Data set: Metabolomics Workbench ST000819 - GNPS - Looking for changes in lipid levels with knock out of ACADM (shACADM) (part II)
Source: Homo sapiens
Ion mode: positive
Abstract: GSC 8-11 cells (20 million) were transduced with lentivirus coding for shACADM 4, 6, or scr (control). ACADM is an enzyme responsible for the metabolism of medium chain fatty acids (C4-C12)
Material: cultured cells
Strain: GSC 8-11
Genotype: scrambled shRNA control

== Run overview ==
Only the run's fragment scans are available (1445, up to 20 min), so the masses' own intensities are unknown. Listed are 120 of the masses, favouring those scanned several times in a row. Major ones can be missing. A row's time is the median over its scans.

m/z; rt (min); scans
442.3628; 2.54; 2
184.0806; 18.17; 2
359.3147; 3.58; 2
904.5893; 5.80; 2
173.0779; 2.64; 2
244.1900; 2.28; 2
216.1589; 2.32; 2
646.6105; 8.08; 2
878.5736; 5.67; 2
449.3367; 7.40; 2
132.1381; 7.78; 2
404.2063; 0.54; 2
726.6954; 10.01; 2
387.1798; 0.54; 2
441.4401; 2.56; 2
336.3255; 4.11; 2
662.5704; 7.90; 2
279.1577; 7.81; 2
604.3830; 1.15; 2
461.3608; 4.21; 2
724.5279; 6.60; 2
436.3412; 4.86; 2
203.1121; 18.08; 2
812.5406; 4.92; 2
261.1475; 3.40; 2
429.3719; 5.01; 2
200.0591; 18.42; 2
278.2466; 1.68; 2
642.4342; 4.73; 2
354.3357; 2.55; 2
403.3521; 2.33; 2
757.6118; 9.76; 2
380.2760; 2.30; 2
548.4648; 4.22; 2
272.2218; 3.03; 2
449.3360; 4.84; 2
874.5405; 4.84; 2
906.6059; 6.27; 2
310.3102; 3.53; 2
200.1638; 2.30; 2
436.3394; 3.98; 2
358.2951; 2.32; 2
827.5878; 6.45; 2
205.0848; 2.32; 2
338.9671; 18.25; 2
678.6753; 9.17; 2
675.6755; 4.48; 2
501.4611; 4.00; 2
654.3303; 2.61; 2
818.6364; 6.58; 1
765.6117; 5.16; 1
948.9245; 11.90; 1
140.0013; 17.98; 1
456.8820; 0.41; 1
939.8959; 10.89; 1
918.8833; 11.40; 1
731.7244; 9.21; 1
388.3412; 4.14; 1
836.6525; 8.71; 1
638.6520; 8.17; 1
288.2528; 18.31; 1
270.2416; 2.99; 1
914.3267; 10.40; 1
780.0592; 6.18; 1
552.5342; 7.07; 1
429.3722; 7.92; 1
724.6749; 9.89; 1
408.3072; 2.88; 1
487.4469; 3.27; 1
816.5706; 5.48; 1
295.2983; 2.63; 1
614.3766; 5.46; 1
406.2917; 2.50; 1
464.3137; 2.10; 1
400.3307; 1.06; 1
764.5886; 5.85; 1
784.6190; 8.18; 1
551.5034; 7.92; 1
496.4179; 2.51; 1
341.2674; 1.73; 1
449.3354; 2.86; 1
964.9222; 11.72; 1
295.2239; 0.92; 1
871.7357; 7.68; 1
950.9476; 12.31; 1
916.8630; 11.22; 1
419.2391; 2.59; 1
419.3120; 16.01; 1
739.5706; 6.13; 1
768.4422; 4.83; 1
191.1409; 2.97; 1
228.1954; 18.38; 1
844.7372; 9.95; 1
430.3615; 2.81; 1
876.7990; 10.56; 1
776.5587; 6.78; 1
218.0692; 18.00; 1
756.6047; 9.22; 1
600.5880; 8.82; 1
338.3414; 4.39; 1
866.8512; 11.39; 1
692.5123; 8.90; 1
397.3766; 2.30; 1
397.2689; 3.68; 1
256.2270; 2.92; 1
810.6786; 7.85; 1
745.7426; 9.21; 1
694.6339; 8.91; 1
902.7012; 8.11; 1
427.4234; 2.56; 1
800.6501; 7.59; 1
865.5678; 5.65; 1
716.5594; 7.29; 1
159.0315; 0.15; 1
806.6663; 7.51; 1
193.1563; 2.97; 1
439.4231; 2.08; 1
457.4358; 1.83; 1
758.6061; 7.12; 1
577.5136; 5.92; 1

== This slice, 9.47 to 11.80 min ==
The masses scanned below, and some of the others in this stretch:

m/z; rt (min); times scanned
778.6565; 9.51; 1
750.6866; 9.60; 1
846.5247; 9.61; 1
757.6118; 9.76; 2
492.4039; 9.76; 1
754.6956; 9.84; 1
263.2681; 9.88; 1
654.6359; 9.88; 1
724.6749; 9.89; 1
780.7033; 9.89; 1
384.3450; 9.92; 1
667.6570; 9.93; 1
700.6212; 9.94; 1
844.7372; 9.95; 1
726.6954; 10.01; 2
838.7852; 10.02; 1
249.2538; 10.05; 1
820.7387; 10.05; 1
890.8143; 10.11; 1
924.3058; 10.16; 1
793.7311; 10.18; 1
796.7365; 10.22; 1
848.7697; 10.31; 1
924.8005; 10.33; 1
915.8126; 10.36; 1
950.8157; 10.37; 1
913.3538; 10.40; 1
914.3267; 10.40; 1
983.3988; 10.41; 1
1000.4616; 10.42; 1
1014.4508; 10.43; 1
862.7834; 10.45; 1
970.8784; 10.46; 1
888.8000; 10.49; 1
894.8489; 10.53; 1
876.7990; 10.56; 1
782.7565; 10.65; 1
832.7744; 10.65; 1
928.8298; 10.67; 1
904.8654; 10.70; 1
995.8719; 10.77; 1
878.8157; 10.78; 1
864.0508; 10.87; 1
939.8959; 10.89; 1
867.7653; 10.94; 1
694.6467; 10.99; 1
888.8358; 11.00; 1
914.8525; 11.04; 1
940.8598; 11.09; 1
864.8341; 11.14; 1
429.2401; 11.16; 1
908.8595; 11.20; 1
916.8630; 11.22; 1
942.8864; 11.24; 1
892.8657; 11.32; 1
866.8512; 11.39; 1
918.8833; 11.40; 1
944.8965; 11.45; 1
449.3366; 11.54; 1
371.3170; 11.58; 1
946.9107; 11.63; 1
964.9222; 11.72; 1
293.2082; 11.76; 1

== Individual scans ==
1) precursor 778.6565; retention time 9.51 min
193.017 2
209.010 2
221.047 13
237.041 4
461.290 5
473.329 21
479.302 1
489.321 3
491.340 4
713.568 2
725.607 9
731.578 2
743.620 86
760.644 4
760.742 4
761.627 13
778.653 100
Precursor loses NH3 to 761.627, H2O + NH3 to 743.620.

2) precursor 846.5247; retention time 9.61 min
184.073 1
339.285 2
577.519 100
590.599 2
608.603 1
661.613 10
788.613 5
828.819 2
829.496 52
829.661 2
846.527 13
Ion C40H82NO13P2+, likely [M+NH4]+ of C40H78O13P2; structure open. (p = 0.71). Likely class: Glycerophospholipids.
Fragment ions: 829.496 C40H79O13P2+; 846.527 precursor

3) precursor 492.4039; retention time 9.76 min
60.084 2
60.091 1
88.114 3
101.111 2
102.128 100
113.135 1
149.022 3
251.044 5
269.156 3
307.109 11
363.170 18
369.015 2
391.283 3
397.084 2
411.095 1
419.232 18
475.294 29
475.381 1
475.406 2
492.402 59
Ion formula probably C30H54NO4+. This spectrum alone may not be enough to confirm it. (p = 0.58)

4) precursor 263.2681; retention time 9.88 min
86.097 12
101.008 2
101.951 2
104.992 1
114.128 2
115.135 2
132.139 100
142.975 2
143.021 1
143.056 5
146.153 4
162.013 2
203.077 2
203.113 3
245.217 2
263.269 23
The ion at 132.139 would be the monomer if this is a proton-bound dimer. Low-mass fragments fit 132.139 C7H18NO+.

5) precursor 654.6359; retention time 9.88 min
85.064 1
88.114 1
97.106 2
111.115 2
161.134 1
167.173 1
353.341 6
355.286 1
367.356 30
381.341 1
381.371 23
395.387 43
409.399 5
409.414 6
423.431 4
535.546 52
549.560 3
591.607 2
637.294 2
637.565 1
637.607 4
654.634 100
Formula candidates: C41H84NO4+, score 0.71. If right, neutral C41H80O4, [M+NH4]+. If C41H84NO4+: assigned ions: 591.607 C40H79O2+, 549.560 C37H73O2+, 535.546 C36H71O2+, 395.387 C26H51O2+, 381.371 C25H49O2+, 367.356 C24H47O2+, 353.341 C23H45O2+.

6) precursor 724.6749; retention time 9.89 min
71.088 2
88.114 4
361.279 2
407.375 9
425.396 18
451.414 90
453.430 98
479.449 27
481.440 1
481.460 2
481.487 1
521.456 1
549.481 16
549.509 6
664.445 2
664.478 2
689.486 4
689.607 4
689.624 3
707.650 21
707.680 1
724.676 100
Precursor loses NH3 to 707.650. Formula candidates: C45H90NO5+, score 0.38.

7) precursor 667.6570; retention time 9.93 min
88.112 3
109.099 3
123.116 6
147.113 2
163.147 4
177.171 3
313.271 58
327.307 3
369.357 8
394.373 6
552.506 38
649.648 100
Ion formula probably C43H87O4+. (p = 0.88).
Fragment ions: 123.116 C9H15+; 313.271 C19H37O3+; 649.648 C43H85O3+

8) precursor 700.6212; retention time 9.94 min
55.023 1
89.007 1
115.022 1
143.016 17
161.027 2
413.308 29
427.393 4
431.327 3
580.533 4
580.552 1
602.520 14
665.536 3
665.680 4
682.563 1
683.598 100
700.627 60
[M+NH4]+ of C42H82O4S; a weak lead is octadecyl 3-(3-octadecoxy-3-oxopropyl)sulfanylpropanoate, CCCCCCCCCCCCCCCCCCOC(=O)CCSCCC(=O)OCCCCCCCCCCCCCCCCCC or something close to it. (p = 0.52).
Fragment ions: 143.016 C6H7O2S+; 602.520 C35H72NO4S+; 683.598 C42H83O4S+; 700.627 precursor

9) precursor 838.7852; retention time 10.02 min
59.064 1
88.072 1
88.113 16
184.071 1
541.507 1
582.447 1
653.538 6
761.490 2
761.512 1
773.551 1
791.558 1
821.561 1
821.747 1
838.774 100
The ion is C52H104NO6+. (p = 0.97) Likely class: Glycerolipids. A better scan would help confirm this.

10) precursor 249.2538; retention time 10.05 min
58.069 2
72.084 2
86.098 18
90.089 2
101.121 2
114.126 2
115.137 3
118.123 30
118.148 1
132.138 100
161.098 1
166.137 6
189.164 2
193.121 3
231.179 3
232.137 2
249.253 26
Low-mass fragments fit 132.138 C7H18NO+, 118.123 C6H16NO+.

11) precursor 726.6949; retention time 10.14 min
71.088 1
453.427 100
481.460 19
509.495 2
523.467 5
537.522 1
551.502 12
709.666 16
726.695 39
Ion formula probably C45H92NO5+.
Fragment ions: 453.427 C29H57O3+; 481.460 C31H61O3+; 709.666 C45H89O5+; 726.695 precursor

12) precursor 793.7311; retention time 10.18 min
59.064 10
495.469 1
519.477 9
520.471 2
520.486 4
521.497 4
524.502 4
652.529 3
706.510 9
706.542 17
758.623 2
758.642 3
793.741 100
Ion formula probably C49H97N2O5+. Another ion of the same compound would help confirm this.

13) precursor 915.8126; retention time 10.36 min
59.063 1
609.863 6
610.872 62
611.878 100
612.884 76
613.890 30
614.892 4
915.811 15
Ion formula probably C57H107N2O6+. Another ion of the same compound would help confirm this. Some main peaks are unassigned, so the spectrum may be mixed.

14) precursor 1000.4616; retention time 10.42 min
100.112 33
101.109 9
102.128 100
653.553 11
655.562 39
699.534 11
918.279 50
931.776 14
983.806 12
Low-mass fragments fit 102.128 C6H16N+, 100.112 C6H14N+.

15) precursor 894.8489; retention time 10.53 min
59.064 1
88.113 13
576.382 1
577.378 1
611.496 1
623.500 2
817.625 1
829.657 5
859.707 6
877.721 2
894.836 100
Ion formula probably C56H112NO6+. A better scan would help confirm this.

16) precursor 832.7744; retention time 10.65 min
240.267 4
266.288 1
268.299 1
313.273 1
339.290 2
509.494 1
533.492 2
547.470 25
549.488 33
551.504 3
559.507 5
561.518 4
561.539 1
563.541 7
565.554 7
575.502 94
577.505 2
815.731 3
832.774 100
Ion C53H102NO5+, likely [M+NH4]+ of C53H98O5; structure open. (p = 0.85). Likely class: Glycerolipids.
Fragment ions: 240.267 C16H34N+; 547.470 C35H63O4+; 549.488 C35H65O4+; 559.507 C37H67O3+; 563.541 C37H71O3+; 565.554 C37H73O3+; 575.502 C37H67O4+; 832.774 precursor

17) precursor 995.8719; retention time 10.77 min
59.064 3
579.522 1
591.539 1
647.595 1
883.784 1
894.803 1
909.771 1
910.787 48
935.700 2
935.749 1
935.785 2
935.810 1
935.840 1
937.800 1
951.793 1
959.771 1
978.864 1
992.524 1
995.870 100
Ion formula probably C63H115N2O6+. Another ion of the same compound would help confirm this. (p = 0.84).
Fragment ions: 910.787 C58H104NO6+; 995.870 precursor

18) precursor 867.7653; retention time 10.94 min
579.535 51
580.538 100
Ion formula probably C53H103O8+.
Fragment ions: 579.535 C37H71O4+

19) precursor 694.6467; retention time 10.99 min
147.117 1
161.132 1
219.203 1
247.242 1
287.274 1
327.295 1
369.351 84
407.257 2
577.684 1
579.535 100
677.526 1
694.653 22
Ion formula probably C47H84NO2+. (p = 0.78). Likely class: Steroids and steroid derivatives.
Fragment ions: 369.351 C27H45+; 579.535 C40H69NO+•; 694.653 precursor

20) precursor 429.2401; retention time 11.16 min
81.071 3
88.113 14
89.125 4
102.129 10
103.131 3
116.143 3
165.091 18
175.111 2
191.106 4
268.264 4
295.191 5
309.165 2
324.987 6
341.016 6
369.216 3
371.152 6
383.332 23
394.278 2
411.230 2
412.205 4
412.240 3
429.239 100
Low-mass fragments fit 116.143 C7H18N+, 88.113 C5H14N+, 81.071 C6H9+.

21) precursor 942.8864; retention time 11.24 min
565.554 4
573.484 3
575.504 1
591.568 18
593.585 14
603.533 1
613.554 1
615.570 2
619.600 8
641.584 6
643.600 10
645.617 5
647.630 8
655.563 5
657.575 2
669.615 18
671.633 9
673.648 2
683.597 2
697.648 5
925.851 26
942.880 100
Ion formula probably C61H116NO5+. Another ion of the same compound would help confirm this. (p = 0.77).
Fragment ions: 565.554 C37H73O3+; 573.484 C37H65O4+; 575.504 C37H67O4+; 591.568 C39H75O3+; 593.585 C39H77O3+; 603.533 C39H71O4+; 613.554 C41H73O3+; 615.570 C41H75O3+; 619.600 C41H79O3+; 641.584 C43H77O3+; 643.600 C43H79O3+; 645.617 C43H81O3+; 647.630 C43H83O3+; 669.615 C45H81O3+; 671.633 C45H83O3+; 673.648 C45H85O3+; 697.648 C47H85O3+; 925.851 C61H113O5+; 942.880 precursor

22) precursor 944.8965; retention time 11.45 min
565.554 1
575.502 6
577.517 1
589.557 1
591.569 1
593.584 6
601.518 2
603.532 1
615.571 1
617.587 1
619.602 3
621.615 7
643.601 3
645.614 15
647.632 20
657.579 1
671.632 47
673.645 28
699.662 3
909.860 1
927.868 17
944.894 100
Ion formula probably C61H118NO5+.
Fragment ions: 575.502 C37H67O4+; 593.584 C39H77O3+; 619.602 C41H79O3+; 621.615 C41H81O3+; 643.601 C43H79O3+; 645.614 C43H81O3+; 647.632 C43H83O3+; 671.632 C45H83O3+; 673.645 C45H85O3+; 699.662 C47H87O3+; 927.868 C61H115O5+; 944.894 precursor

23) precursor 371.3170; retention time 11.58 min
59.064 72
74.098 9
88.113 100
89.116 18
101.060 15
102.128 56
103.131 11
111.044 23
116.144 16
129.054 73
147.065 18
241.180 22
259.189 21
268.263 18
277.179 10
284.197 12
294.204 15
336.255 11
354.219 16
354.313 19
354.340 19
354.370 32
Ion formula probably C22H43O4+.

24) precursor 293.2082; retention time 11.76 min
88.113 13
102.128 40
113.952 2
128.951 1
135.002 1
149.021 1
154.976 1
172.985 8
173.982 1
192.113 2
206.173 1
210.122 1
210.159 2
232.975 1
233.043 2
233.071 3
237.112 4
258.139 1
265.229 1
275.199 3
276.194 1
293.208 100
Ion formula probably C16H30NaO3+. Another ion of the same compound would help confirm this.

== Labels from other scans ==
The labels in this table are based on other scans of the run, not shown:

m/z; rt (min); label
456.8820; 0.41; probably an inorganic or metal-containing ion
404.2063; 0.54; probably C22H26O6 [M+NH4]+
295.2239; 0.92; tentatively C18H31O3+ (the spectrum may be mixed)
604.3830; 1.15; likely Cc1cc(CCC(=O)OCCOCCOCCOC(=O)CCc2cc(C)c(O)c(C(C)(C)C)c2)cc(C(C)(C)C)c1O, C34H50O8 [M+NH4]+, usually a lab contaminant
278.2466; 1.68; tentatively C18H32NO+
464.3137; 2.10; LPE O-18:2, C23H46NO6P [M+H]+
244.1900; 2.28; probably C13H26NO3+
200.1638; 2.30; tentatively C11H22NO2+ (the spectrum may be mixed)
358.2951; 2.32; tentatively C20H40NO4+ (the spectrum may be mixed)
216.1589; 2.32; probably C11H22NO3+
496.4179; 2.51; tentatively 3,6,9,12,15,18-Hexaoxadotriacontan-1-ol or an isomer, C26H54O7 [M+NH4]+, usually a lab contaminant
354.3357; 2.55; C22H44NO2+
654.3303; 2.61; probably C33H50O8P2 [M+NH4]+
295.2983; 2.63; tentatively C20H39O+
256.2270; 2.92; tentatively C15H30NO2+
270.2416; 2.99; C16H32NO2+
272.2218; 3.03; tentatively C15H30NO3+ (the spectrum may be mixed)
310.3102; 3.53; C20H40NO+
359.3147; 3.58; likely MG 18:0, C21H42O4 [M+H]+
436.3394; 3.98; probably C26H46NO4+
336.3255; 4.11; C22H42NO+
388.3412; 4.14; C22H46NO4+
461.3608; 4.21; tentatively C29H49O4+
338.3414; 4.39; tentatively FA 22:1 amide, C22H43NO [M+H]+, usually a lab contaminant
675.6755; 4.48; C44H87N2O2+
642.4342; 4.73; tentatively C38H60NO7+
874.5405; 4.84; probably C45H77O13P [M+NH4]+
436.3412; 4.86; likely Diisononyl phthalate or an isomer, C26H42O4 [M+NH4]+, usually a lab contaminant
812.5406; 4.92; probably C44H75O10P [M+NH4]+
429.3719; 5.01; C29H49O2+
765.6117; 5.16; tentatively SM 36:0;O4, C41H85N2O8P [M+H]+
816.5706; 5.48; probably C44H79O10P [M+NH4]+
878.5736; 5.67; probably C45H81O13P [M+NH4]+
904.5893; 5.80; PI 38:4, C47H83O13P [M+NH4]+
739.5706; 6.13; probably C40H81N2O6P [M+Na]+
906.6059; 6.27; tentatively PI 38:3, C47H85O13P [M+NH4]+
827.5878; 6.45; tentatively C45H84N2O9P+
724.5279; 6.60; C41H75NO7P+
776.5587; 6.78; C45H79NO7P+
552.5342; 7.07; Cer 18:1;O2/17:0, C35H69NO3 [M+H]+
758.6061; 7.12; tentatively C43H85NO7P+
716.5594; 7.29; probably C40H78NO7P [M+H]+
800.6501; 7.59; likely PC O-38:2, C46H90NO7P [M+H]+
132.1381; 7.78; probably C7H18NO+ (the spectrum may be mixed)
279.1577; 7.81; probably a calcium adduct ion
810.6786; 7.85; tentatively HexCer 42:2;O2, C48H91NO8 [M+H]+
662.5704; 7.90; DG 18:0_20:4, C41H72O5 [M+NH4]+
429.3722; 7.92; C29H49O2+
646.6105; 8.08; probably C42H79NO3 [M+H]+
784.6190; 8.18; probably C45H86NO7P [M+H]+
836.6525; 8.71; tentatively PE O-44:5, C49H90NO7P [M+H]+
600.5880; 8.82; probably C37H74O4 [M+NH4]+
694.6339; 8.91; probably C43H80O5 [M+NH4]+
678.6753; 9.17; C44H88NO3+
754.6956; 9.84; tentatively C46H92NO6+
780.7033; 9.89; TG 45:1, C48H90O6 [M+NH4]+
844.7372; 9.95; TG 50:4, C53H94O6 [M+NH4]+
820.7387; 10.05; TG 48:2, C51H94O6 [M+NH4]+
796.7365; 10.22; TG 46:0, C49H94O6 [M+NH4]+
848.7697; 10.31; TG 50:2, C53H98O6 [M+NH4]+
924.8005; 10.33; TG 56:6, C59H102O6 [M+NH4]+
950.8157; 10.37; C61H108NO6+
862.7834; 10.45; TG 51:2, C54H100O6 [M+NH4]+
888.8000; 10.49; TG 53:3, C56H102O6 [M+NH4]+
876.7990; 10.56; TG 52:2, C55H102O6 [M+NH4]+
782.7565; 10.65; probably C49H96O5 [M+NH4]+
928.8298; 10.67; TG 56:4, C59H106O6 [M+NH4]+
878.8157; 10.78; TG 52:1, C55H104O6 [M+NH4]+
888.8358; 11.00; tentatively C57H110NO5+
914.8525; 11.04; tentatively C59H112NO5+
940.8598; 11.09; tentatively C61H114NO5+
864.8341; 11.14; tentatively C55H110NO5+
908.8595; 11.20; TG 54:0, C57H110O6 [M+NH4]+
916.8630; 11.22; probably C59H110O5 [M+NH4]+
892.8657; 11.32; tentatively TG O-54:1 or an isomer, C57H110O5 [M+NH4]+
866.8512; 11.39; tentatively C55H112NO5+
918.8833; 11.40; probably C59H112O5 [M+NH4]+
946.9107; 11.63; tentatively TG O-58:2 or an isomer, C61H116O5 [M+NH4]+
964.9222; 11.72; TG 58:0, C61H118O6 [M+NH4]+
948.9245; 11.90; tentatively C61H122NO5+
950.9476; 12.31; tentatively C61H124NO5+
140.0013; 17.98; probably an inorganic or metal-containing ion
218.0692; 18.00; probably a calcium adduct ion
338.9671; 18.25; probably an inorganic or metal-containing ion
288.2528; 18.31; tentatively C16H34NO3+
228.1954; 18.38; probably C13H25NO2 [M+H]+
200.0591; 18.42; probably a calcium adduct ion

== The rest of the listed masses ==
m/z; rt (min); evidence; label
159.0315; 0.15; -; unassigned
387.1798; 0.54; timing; probably [M+H]+ of the molecule that gives 404.2063 (C22H26O6)
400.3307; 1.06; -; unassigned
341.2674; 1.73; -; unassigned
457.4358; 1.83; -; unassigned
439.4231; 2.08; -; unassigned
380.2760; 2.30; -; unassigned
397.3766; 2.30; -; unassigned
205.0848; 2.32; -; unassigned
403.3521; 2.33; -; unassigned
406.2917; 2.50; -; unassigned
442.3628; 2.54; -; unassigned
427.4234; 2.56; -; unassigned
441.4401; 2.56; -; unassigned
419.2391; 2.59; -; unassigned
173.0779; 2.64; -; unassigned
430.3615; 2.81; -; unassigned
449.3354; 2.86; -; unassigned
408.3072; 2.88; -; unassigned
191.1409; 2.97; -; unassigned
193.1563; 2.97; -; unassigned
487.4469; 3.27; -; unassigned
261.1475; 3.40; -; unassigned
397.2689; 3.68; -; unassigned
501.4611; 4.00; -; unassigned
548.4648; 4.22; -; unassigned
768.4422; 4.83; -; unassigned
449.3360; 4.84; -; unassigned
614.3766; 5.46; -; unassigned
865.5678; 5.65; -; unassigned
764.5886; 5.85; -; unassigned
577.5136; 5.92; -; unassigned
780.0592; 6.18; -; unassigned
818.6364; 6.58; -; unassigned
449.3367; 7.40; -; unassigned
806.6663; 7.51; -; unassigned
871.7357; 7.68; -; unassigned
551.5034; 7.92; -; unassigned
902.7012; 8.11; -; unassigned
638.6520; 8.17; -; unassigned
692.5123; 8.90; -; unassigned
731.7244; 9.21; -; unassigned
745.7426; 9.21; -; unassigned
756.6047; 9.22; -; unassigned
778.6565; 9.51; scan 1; unassigned
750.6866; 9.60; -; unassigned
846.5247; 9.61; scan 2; probably C40H78O13P2 [M+NH4]+
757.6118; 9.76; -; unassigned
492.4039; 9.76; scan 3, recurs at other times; tentatively C30H54NO4+ (perhaps background, or a peak's tail)
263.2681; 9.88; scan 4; unassigned
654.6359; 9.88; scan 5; unassigned
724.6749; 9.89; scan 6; unassigned
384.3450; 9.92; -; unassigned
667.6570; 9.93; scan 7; tentatively C43H87O4+
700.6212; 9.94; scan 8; tentatively octadecyl 3-(3-octadecoxy-3-oxopropyl)sulfanylpropanoate or an isomer, C42H82O4S [M+NH4]+, usually a lab contaminant
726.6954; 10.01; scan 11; tentatively C45H92NO5+
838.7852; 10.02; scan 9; probably C52H104NO6+
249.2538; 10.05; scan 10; unassigned
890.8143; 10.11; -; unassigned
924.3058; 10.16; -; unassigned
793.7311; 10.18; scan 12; tentatively C49H97N2O5+
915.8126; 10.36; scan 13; tentatively C57H107N2O6+ (the spectrum may be mixed)
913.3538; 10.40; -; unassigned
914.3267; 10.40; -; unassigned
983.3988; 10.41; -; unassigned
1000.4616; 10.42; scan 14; unassigned
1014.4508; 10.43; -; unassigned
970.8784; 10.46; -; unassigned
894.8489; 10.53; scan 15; tentatively C56H112NO6+
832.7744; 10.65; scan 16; probably C53H98O5 [M+NH4]+
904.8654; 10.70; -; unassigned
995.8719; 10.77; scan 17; tentatively C63H115N2O6+
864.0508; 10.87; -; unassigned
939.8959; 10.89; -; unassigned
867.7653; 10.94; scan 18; tentatively C53H103O8+
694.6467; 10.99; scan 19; tentatively C47H84NO2+
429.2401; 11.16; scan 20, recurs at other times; unassigned (perhaps background, or a peak's tail)
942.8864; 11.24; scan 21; tentatively C61H116NO5+
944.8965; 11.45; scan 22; tentatively C61H118NO5+
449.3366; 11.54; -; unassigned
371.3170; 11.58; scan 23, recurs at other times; tentatively C22H43O4+ (perhaps background, or a peak's tail)
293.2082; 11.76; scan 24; tentatively C16H30NaO3+
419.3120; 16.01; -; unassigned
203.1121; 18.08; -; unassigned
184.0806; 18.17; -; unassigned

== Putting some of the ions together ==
- At 0.54 min, 2 masses probably come from one molecule, C22H26O6: 404.2063 [M+NH4]+ and 387.1798 [M+H]+.